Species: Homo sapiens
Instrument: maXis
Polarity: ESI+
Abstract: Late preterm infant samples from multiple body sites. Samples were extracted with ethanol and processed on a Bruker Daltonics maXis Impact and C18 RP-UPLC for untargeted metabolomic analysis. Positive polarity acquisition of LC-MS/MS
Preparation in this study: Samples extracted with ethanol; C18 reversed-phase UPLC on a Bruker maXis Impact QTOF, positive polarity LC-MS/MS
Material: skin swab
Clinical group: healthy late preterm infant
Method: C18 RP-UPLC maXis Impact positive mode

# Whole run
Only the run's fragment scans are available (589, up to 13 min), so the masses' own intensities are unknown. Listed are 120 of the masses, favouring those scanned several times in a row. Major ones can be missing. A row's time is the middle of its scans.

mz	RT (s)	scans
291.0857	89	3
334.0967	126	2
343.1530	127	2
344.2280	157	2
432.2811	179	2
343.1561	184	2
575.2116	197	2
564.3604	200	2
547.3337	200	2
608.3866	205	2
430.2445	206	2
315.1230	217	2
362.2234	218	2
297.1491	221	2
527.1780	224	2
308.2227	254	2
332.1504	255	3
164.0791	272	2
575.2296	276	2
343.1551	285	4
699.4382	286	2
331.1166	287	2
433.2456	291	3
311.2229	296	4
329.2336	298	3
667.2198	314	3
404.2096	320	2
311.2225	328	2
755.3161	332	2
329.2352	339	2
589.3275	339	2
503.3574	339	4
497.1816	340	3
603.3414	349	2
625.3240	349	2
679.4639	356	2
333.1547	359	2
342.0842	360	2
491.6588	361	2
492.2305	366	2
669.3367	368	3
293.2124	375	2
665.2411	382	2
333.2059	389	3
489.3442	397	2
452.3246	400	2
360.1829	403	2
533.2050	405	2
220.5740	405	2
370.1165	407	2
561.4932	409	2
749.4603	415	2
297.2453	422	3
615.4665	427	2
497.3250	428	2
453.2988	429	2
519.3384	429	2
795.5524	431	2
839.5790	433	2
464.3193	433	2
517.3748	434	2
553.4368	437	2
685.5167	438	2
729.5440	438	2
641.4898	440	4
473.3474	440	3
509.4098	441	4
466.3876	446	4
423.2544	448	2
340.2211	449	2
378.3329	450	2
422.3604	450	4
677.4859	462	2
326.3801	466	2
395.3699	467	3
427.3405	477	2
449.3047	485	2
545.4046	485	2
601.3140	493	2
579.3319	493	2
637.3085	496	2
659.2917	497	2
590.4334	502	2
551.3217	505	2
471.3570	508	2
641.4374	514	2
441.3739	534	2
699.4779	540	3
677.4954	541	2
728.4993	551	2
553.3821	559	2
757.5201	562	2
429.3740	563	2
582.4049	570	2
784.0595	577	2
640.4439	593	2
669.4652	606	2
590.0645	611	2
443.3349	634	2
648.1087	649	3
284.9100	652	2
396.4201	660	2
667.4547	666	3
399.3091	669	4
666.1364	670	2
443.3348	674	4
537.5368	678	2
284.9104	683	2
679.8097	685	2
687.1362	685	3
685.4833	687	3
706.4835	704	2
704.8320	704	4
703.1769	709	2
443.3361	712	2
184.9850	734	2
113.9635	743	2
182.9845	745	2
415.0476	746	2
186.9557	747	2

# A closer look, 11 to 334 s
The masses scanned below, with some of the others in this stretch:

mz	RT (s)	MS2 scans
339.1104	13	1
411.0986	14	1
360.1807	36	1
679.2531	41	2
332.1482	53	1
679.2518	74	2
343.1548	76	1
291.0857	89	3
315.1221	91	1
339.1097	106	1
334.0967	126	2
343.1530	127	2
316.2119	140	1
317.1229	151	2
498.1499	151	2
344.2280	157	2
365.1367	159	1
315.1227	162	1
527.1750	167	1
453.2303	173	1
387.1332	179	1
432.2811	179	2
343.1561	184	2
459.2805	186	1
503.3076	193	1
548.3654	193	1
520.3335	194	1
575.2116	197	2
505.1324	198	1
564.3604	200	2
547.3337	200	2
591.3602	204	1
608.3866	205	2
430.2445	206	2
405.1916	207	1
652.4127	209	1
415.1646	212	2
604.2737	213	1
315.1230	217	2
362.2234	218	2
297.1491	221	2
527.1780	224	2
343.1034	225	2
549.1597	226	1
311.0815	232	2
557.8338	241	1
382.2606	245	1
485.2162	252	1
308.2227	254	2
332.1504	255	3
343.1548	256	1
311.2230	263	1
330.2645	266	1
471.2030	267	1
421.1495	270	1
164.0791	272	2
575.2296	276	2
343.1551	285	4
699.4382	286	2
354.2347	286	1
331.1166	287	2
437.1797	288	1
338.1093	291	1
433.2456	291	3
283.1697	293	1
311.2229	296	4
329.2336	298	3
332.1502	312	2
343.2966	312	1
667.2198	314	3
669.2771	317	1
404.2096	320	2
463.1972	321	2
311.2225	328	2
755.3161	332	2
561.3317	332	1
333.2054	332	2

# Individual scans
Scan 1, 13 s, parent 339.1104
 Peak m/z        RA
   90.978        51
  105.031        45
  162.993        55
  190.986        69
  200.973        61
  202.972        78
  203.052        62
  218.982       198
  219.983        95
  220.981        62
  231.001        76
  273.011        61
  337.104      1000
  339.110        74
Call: Best ion formula, uncertain: C18H18NaO5+. What was isolated is the M+2 isotope of that ion.

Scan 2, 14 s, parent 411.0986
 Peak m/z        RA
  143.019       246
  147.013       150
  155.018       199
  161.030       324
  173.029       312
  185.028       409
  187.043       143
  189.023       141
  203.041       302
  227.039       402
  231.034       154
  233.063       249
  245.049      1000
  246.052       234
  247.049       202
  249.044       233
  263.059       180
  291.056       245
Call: Formula candidates: C16H19N4O7S+ 0.16. Losses from the precursor: C6H10O5 to 249.044, C6H12O6 to 231.034.

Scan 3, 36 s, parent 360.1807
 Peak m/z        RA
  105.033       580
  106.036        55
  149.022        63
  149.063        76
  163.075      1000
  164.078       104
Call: [M+NH4]+ of C20H22O5; best candidate, uncertain: Di(propylene glycol) dibenzoate, CC(COCC(C)OC(=O)c1ccccc1)OC(=O)c1ccccc1. Likely class: Benzene and substituted derivatives.
Chance of each structure for C20H22O5 [M+NH4]+:
- Di(propylene glycol) dibenzoate, CC(COCC(C)OC(=O)c1ccccc1)OC(=O)c1ccccc1 (0.63)
- 2-(2-benzoyloxypropoxy)propyl benzoate, CC(COC(=O)c1ccccc1)OCC(C)OC(=O)c1ccccc1 (0.14)
- 2-(1-benzoyloxypropan-2-yloxy)propyl benzoate, CC(COC(=O)c1ccccc1)OC(C)COC(=O)c1ccccc1 (0.06)
- 3-(3-benzoyloxypropoxy)propyl benzoate, O=C(OCCCOCCCOC(=O)c1ccccc1)c1ccccc1 (0.04)
- something else (0.13)
Fragment ions:
- 105.033 C7H5O+
- 149.022 C8H5O3+
- 163.075 C10H11O2+ (C10H15NO3 lost)

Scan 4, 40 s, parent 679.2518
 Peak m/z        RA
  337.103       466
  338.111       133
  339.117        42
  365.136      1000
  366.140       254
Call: Formula candidates: C40H39O10+ 0.11.

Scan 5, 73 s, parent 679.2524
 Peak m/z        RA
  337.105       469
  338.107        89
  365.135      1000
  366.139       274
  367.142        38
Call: Formula candidates: C40H39O10+ 0.15.

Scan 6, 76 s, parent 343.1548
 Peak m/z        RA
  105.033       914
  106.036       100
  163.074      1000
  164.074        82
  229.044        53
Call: [M+H]+ of C20H22O5; best candidate, uncertain: Di(propylene glycol) dibenzoate, CC(COCC(C)OC(=O)c1ccccc1)OC(=O)c1ccccc1. Likely class: Benzene and substituted derivatives.
Chance of each structure for C20H22O5 [M+H]+:
- Di(propylene glycol) dibenzoate, CC(COCC(C)OC(=O)c1ccccc1)OC(=O)c1ccccc1 (0.61)
- 2-(2-benzoyloxypropoxy)propyl benzoate, CC(COC(=O)c1ccccc1)OCC(C)OC(=O)c1ccccc1 (0.11)
- 3-(3-benzoyloxypropoxy)propyl benzoate, O=C(OCCCOCCCOC(=O)c1ccccc1)c1ccccc1 (0.10)
- 2-(1-benzoyloxypropan-2-yloxy)propyl benzoate, CC(COC(=O)c1ccccc1)OC(C)COC(=O)c1ccccc1 (0.09)
- something else (0.09)
Fragment ions:
- 105.033 C7H5O+
- 163.074 C10H11O2+ (C10H12O3 lost)

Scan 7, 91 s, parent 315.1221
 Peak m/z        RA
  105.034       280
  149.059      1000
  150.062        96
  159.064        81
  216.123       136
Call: Likely Diethylene glycol dibenzoate, O=C(OCCOCCOC(=O)c1ccccc1)c1ccccc1 (C18H18O5, [M+H]+). This scan alone may not settle the call.
Chance of each structure for C18H18O5 [M+H]+:
- Diethylene glycol dibenzoate, O=C(OCCOCCOC(=O)c1ccccc1)c1ccccc1 (0.83)
- something else (0.17)
Fragment ions:
- 105.034 C7H5O+ benzoyl
- 149.059 C9H9O2+ (C9H10O3 lost)
- 159.064 C7H11O4+ (C11H8O lost)

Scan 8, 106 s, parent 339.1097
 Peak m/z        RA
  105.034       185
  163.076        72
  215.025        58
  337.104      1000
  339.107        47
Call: [M+Na]+ of C18H18O5; best candidate, uncertain: Diethylene glycol dibenzoate, O=C(OCCOCCOC(=O)c1ccccc1)c1ccccc1. What was isolated is the M+2 isotope of that ion.

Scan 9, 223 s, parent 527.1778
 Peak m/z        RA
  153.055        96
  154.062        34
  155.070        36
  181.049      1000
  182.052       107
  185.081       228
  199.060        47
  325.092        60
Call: [M+H]+ of C24H30O13; a weak lead is COc1cc(C(=O)OCC2OC(Oc3cc(OC)c(OC)c(OC)c3)C(O)C(O)C2O)cc(OC)c1O or something close to it. Likely class: Tannins.
Chance of each structure for C24H30O13 [M+H]+:
- COc1cc(C(=O)OCC2OC(Oc3cc(OC)c(OC)c(OC)c3)C(O)C(O)C2O)cc(OC)c1O (0.12)
- COc1cc(OC)c(OC2OC(COC(=O)c3cc(OC)c(O)c(OC)c3)C(O)C(O)C2O)c(OC)c1 (in silico) (0.04)
- something else (0.84)
Fragment ions:
- 153.055 C8H9O3+
- 181.049 C9H9O4+
- 185.081 C9H13O4+
- 199.060 C9H11O5+
- 325.092 C15H17O8+

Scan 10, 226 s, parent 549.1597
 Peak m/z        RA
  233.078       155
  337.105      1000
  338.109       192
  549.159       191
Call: Appears at about the same time as scan 9, and together they fit one molecule, C24H30O13, as [M+H]+ there and [M+Na]+ here. [M+Na]+ of C24H30O13; a weak lead is COc1cc(C(=O)OCC2OC(Oc3cc(OC)c(OC)c(OC)c3)C(O)C(O)C2O)cc(OC)c1O or something close to it. Likely class: Tannins. Another ion of the same compound would help confirm this.
Fragment ions:
- 233.078 C11H14NaO4+
- 337.105 C18H18NaO5+
- 549.159 C24H30NaO13+ (precursor)

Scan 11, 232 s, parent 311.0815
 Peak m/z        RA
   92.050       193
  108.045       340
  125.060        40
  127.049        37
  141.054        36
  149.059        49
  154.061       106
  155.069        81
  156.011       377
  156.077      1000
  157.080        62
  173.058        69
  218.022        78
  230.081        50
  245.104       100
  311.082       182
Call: Likely Sulfadimethoxine, COc1cc(NS(=O)(=O)c2ccc(N)cc2)nc(OC)n1 (C12H14N4O4S, [M+H]+). Likely class: Benzene and substituted derivatives.
Chance of each structure for C12H14N4O4S [M+H]+:
- Sulfadimethoxine, COc1cc(NS(=O)(=O)c2ccc(N)cc2)nc(OC)n1 (0.79)
- sulphamoprine, COc1cc(OC)nc(NS(=O)(=O)c2ccc(N)cc2)n1 (0.09)
- Sulfadoxine, COc1ncnc(NS(=O)(=O)c2ccc(N)cc2)c1OC (0.05)
- something else (0.07)
Fragment ions:
- 92.050 C6H6N+
- 108.045 C6H6NO+
- 149.059 C9H9O2+ (C3H6N4O2S lost)
- 154.061 C6H8N3O2+ (C6H7NO2S lost)
- 156.011 C6H6NO2S+ (C6H9N3O2 lost)
- 156.077 C6H10N3O2+ (C6H5NO2S lost)
- 245.104 C12H13N4O2+ (H2O2S lost)
- 311.082 C12H15N4O4S+ (precursor)

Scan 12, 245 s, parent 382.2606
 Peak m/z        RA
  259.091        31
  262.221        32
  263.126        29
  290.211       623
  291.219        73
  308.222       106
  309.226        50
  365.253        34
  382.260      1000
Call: Best ion formula, uncertain: C21H36NO5+.
Chance of each structure for C21H35NO5 [M+H]+:
- 2,3-dihydroxypropyl 4-(11-hydroxyundecylamino)benzoate, O=C(OCC(O)CO)c1ccc(NCCCCCCCCCCCO)cc1 (0.15)
- something else (0.85)
Fragment ions:
- 290.211 C18H28NO2+ (C3H8O3 lost)
- 308.222 C18H30NO3+ (C3H6O2 lost)
- 382.260 C21H36NO5+ (precursor)

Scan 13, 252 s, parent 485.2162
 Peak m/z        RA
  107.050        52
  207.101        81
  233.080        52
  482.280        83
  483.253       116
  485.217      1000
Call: Best ion formula, uncertain: C25H34NaO8+. Another ion of the same compound would help confirm this.

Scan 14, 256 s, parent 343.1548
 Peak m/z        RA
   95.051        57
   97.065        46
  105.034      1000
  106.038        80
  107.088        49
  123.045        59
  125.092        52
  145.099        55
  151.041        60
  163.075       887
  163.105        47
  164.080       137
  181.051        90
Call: [M+H]+ of C20H22O5; best candidate, uncertain: Di(propylene glycol) dibenzoate, CC(COCC(C)OC(=O)c1ccccc1)OC(=O)c1ccccc1. Likely class: Benzene and substituted derivatives.
Chance of each structure for C20H22O5 [M+H]+:
- Di(propylene glycol) dibenzoate, CC(COCC(C)OC(=O)c1ccccc1)OC(=O)c1ccccc1 (0.59)
- 2-(2-benzoyloxypropoxy)propyl benzoate, CC(COC(=O)c1ccccc1)OCC(C)OC(=O)c1ccccc1 (0.11)
- 3-(3-benzoyloxypropoxy)propyl benzoate, O=C(OCCCOCCCOC(=O)c1ccccc1)c1ccccc1 (0.10)
- 2-(1-benzoyloxypropan-2-yloxy)propyl benzoate, CC(COC(=O)c1ccccc1)OC(C)COC(=O)c1ccccc1 (0.09)
- something else (0.11)
Fragment ions:
- 95.051 C6H7O+
- 97.065 C6H9O+
- 105.034 C7H5O+
- 107.088 C8H11+
- 123.045 C7H7O2+
- 163.075 C10H11O2+ (C10H12O3 lost)
- 181.051 C9H9O4+ (C11H14O lost)

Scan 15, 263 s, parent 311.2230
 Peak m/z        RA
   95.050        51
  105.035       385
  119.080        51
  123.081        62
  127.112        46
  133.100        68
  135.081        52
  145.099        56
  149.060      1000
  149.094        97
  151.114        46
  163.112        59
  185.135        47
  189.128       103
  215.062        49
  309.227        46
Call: Best ion formula, uncertain: C18H31O4+.
Fragment ions:
- 95.050 C6H7O+
- 105.035 C7H5O+
- 123.081 C8H11O+ (C10H20O3 lost)
- 127.112 C8H15O+ (C10H16O3 lost)
- 133.100 C10H13+ (C8H18O4 lost)
- 135.081 C9H11O+ (C9H20O3 lost)
- 149.060 C9H9O2+
- 151.114 C10H15O+ (C8H16O3 lost)
- 163.112 C11H15O+ (C7H16O3 lost)

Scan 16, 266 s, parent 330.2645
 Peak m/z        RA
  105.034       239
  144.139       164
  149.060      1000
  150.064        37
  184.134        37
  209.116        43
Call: Best ion formula, uncertain: C18H36NO4+.
Fragment ions:
- 105.034 C7H5O+
- 144.139 C8H18NO+ (C10H18O3 lost)
- 149.060 C9H9O2+

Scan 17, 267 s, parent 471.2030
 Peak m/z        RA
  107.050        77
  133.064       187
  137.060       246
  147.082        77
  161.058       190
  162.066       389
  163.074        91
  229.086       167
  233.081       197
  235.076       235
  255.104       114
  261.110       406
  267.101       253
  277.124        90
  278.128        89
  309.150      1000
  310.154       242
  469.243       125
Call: Best ion formula, uncertain: C24H32NaO8+. This scan alone may not settle the call.
Fragment ions:
- 107.050 C7H7O+
- 137.060 C8H9O2+
- 147.082 C10H11O+
- 161.058 C8H10NaO2+
- 255.104 C16H15O3+

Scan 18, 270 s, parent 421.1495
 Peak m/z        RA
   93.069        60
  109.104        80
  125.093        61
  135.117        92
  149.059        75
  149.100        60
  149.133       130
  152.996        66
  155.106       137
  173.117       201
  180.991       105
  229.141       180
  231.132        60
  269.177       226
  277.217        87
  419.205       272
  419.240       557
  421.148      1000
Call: Best ion formula, uncertain: C19H26NaO9+. This scan alone may not settle the call.

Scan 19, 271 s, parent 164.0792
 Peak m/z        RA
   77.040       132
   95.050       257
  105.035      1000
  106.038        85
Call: Composition C10H11O2+; not identified further. What was isolated is the M+1 isotope of that ion.

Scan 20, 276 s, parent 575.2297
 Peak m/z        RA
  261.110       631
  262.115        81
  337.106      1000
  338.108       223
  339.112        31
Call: Best ion formula, uncertain: C31H36NaO9+.

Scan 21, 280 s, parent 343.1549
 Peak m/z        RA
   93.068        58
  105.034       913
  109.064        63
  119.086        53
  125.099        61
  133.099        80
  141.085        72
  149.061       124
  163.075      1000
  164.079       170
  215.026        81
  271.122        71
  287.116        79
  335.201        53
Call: [M+H]+ of C20H22O5; best candidate, uncertain: Di(propylene glycol) dibenzoate, CC(COCC(C)OC(=O)c1ccccc1)OC(=O)c1ccccc1. Likely class: Benzene and substituted derivatives.
Chance of each structure for C20H22O5 [M+H]+:
- Di(propylene glycol) dibenzoate, CC(COCC(C)OC(=O)c1ccccc1)OC(=O)c1ccccc1 (0.59)
- 2-(2-benzoyloxypropoxy)propyl benzoate, CC(COC(=O)c1ccccc1)OCC(C)OC(=O)c1ccccc1 (0.11)
- 3-(3-benzoyloxypropoxy)propyl benzoate, O=C(OCCCOCCCOC(=O)c1ccccc1)c1ccccc1 (0.10)
- 2-(1-benzoyloxypropan-2-yloxy)propyl benzoate, CC(COC(=O)c1ccccc1)OC(C)COC(=O)c1ccccc1 (0.09)
- something else (0.11)
Fragment ions:
- 105.034 C7H5O+
- 109.064 C7H9O+
- 119.086 C9H11+
- 149.061 C9H9O2+ (C11H14O3 lost)
- 163.075 C10H11O2+ (C10H12O3 lost)

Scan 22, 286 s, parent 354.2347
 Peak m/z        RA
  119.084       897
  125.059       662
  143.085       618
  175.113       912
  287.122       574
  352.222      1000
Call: Best ion formula, uncertain: C20H33O5+. What was isolated is the M+1 isotope of that ion.

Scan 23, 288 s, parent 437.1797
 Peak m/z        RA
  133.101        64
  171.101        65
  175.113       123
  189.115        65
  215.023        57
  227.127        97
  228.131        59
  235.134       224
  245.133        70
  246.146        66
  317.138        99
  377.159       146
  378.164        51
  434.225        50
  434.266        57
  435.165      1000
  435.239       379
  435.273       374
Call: Likely formula C20H30O9 ([M+Na]+, ion C20H30NaO9+).

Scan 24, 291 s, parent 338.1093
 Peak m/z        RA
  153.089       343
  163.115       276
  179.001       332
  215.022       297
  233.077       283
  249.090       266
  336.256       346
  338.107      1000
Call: Best ion formula, uncertain: C18H18NaO5+. What was isolated is the M+1 isotope of that ion.

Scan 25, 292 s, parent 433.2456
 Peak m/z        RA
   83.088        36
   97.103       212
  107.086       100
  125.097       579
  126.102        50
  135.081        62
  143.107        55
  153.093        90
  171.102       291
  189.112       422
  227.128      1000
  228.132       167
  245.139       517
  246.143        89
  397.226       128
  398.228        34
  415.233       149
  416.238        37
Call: Likely magnesium adduct ion: MgC18H39N3O5S+.

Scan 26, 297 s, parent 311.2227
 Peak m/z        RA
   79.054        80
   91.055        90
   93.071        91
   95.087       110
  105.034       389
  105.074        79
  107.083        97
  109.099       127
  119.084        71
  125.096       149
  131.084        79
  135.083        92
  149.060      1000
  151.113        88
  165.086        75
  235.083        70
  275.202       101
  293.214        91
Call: Likely formula C18H30O4 ([M+H]+, ion C18H31O4+).
Fragment ions:
- 79.054 C6H7+
- 91.055 C7H7+
- 93.071 C7H9+
- 95.087 C7H11+
- 105.034 C7H5O+
- 119.084 C9H11+ (C9H20O4 lost)
- 125.096 C8H13O+ (C10H18O3 lost)
- 131.084 C10H11+
- 149.060 C9H9O2+
- 151.113 C10H15O+ (C8H16O3 lost)
- 275.202 C18H27O2+ (2 H2O lost)
- 293.214 C18H29O3+ (H2O lost)

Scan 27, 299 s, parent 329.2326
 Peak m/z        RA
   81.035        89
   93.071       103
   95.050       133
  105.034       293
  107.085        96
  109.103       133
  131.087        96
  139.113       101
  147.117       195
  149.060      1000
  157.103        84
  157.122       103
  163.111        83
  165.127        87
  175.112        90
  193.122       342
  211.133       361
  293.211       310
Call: A weak lead: FA 18:2;O3, C18H32O5, [M+H]+.
Fragment ions:
- 81.035 C5H5O+
- 93.071 C7H9+
- 95.050 C6H7O+
- 105.034 C7H5O+
- 107.085 C8H11+
- 131.087 C10H11+
- 139.113 C9H15O+ (C9H18O4 lost)
- 147.117 C11H15+
- 149.060 C9H9O2+
- 157.103 C12H13+
- 157.122 C9H17O2+ (C9H16O3 lost)
- 163.111 C11H15O+
- 165.127 C11H17O+ (C7H16O4 lost)
- 175.112 C12H15O+
- 211.133 C12H19O3+ (C6H14O2 lost)
- 293.211 C18H29O3+ (2 H2O lost)

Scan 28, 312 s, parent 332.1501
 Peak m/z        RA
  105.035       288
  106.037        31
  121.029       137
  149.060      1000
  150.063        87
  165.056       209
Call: Likely Diethylene glycol dibenzoate, O=C(OCCOCCOC(=O)c1ccccc1)c1ccccc1 (C18H18O5, [M+NH4]+). Likely class: Benzene and substituted derivatives. This scan alone may not settle the call.
Chance of each structure for C18H18O5 [M+NH4]+:
- Diethylene glycol dibenzoate, O=C(OCCOCCOC(=O)c1ccccc1)c1ccccc1 (0.85)
- something else (0.15)
Fragment ions:
- 105.035 C7H5O+ benzoyl
- 121.029 C7H5O2+
- 149.060 C9H9O2+ (C9H13NO3 lost)
- 165.056 C9H9O3+ (C9H13NO2 lost)

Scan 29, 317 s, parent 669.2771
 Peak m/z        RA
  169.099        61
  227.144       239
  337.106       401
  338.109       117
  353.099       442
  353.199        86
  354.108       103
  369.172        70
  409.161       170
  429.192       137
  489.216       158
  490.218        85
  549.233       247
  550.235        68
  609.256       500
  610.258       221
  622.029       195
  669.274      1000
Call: Best ion formula, uncertain: C30H46NaO15+.
Fragment ions:
- 227.144 C16H19O+
- 353.199 C19H29O6+
- 429.192 C22H30NaO7+
- 489.216 C19H37O14+ (C11H9NaO lost)
- 669.274 C30H46NaO15+ (precursor)

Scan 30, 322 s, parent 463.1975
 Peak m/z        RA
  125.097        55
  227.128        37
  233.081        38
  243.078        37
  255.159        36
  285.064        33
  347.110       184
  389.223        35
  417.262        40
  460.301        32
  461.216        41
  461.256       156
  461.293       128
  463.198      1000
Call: Best ion formula, uncertain: C22H32NaO9+. This scan alone may not settle the call.

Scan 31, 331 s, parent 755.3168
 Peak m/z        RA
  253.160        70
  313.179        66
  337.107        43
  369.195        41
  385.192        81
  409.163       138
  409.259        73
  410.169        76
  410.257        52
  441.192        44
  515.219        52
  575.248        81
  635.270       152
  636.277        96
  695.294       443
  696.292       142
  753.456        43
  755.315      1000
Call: Losses from the precursor: C2H4O2 to 695.294, C6H12O6 to 575.248.

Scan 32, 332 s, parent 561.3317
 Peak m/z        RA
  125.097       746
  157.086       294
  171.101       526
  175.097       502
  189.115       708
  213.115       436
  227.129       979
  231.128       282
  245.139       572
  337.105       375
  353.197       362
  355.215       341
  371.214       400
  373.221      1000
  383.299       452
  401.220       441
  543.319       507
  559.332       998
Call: Best ion formula, uncertain: C28H49O11+.
Fragment ions:
- 125.097 C8H13O+
- 157.086 C8H13O3+
- 171.101 C9H15O3+
- 175.097 C8H15O4+
- 189.115 C9H17O4+
- 227.129 C12H19O4+
- 245.139 C12H21O5+
- 353.197 C19H29O6+
- 355.215 C19H31O6+
- 373.221 C19H33O7+ (C9H16O4 lost)
- 383.299 C26H39O2+
- 401.220 C20H33O8+ (C8H16O3 lost)
- 543.319 C28H47O10+ (H2O lost)

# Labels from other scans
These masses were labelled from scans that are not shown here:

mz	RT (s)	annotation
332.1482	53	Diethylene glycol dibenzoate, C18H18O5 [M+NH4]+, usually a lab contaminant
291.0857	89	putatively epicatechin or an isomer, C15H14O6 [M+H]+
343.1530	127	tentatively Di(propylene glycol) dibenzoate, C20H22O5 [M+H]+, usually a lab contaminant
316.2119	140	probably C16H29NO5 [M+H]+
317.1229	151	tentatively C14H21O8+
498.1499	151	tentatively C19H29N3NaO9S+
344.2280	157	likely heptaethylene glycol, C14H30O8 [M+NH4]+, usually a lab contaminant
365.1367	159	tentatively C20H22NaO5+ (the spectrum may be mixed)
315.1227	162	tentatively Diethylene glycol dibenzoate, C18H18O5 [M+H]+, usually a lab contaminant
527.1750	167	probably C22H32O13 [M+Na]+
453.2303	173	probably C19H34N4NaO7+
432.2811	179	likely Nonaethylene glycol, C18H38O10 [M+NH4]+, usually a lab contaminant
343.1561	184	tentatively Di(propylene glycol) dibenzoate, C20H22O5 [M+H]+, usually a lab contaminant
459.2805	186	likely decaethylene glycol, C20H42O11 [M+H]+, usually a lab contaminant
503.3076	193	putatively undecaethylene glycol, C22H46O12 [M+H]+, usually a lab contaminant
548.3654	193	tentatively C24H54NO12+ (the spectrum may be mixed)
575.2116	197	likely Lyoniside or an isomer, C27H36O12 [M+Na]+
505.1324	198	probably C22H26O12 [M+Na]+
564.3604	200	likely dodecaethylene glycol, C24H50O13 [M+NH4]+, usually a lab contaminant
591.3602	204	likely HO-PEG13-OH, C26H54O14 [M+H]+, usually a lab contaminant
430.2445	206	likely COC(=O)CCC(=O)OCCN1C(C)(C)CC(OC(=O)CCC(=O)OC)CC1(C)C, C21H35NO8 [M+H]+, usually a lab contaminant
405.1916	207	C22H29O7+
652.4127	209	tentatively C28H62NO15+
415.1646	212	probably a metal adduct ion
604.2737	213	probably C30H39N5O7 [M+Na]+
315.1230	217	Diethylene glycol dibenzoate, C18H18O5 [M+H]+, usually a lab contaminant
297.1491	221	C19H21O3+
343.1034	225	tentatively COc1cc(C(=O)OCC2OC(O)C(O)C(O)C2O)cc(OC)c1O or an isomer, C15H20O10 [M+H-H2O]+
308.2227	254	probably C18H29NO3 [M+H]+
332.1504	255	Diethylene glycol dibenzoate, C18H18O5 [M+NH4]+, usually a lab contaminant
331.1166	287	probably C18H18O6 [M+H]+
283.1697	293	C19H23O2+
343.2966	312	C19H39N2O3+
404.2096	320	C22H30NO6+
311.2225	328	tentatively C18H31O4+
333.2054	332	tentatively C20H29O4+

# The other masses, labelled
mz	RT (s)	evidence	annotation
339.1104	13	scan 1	perhaps an isotope peak of C18H18NaO5+
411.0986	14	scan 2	unknown
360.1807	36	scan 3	tentatively Di(propylene glycol) dibenzoate, C20H22O5 [M+NH4]+, usually a lab contaminant
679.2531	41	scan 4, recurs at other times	unknown (perhaps background, or a peak's tail)
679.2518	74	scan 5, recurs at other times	unknown (perhaps background, or a peak's tail)
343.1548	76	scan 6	tentatively Di(propylene glycol) dibenzoate, C20H22O5 [M+H]+, usually a lab contaminant
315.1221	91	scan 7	likely Diethylene glycol dibenzoate, C18H18O5 [M+H]+, usually a lab contaminant
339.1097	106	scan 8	perhaps an isotope peak of C18H18NaO5+
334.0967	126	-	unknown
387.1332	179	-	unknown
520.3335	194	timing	probably [M+NH4]+ of the molecule that gives 503.3076 (putatively undecaethylene glycol), usually a lab contaminant
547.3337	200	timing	probably [M+H]+ of the molecule that gives 564.3604 (likely dodecaethylene glycol), usually a lab contaminant
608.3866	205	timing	probably [M+NH4]+ of the molecule that gives 591.3602 (likely HO-PEG13-OH), usually a lab contaminant
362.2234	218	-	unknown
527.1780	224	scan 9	tentatively COc1cc(C(=O)OCC2OC(Oc3cc(OC)c(OC)c(OC)c3)C(O)C(O)C2O)cc(OC)c1O or an isomer, C24H30O13 [M+H]+
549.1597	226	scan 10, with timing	probably [M+Na]+ of the molecule that gives 527.1780 (C24H30O13)
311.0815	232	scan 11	likely Sulfadimethoxine, C12H14N4O4S [M+H]+, often an added standard
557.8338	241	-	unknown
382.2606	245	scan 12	tentatively C21H36NO5+
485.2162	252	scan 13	tentatively C25H34NaO8+
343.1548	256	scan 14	tentatively Di(propylene glycol) dibenzoate, C20H22O5 [M+H]+, usually a lab contaminant
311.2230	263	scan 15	tentatively C18H31O4+
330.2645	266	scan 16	tentatively C18H36NO4+
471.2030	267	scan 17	tentatively C24H32NaO8+
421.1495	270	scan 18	tentatively C19H26NaO9+
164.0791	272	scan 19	perhaps an isotope peak of C10H11O2+
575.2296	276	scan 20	tentatively C31H36NaO9+
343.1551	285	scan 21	tentatively Di(propylene glycol) dibenzoate, C20H22O5 [M+H]+, usually a lab contaminant
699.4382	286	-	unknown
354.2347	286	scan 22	perhaps an isotope peak of C20H33O5+
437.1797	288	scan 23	probably C20H30O9 [M+Na]+
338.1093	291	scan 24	perhaps an isotope peak of C18H18NaO5+
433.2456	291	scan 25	probably a magnesium adduct ion
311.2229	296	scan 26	probably C18H30O4 [M+H]+
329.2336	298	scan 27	tentatively FA 18:2;O3, C18H32O5 [M+H]+
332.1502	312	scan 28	likely Diethylene glycol dibenzoate, C18H18O5 [M+NH4]+, usually a lab contaminant
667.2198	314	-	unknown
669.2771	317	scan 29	tentatively C30H46NaO15+
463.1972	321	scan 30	tentatively C22H32NaO9+
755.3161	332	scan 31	unknown
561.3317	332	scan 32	tentatively C28H49O11+

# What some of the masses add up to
- At 193 s, 2 masses probably come from one molecule, putatively undecaethylene glycol (C22H46O12), usually a lab contaminant: 503.3076 [M+H]+ and 520.3335 [M+NH4]+.
- At 200 s, 2 masses probably come from one molecule, likely dodecaethylene glycol (C24H50O13), usually a lab contaminant: 564.3604 [M+NH4]+ and 547.3337 [M+H]+.
- At 204 s, 2 masses probably come from one molecule, likely HO-PEG13-OH (C26H54O14), usually a lab contaminant: 591.3602 [M+H]+ and 608.3866 [M+NH4]+.
- At 224 s, 2 masses probably come from one molecule, tentatively COc1cc(C(=O)OCC2OC(Oc3cc(OC)c(OC)c(OC)c3)C(O)C(O)C2O)cc(OC)c1O or an isomer (C24H30O13): 527.1780 [M+H]+ and 549.1597 [M+Na]+.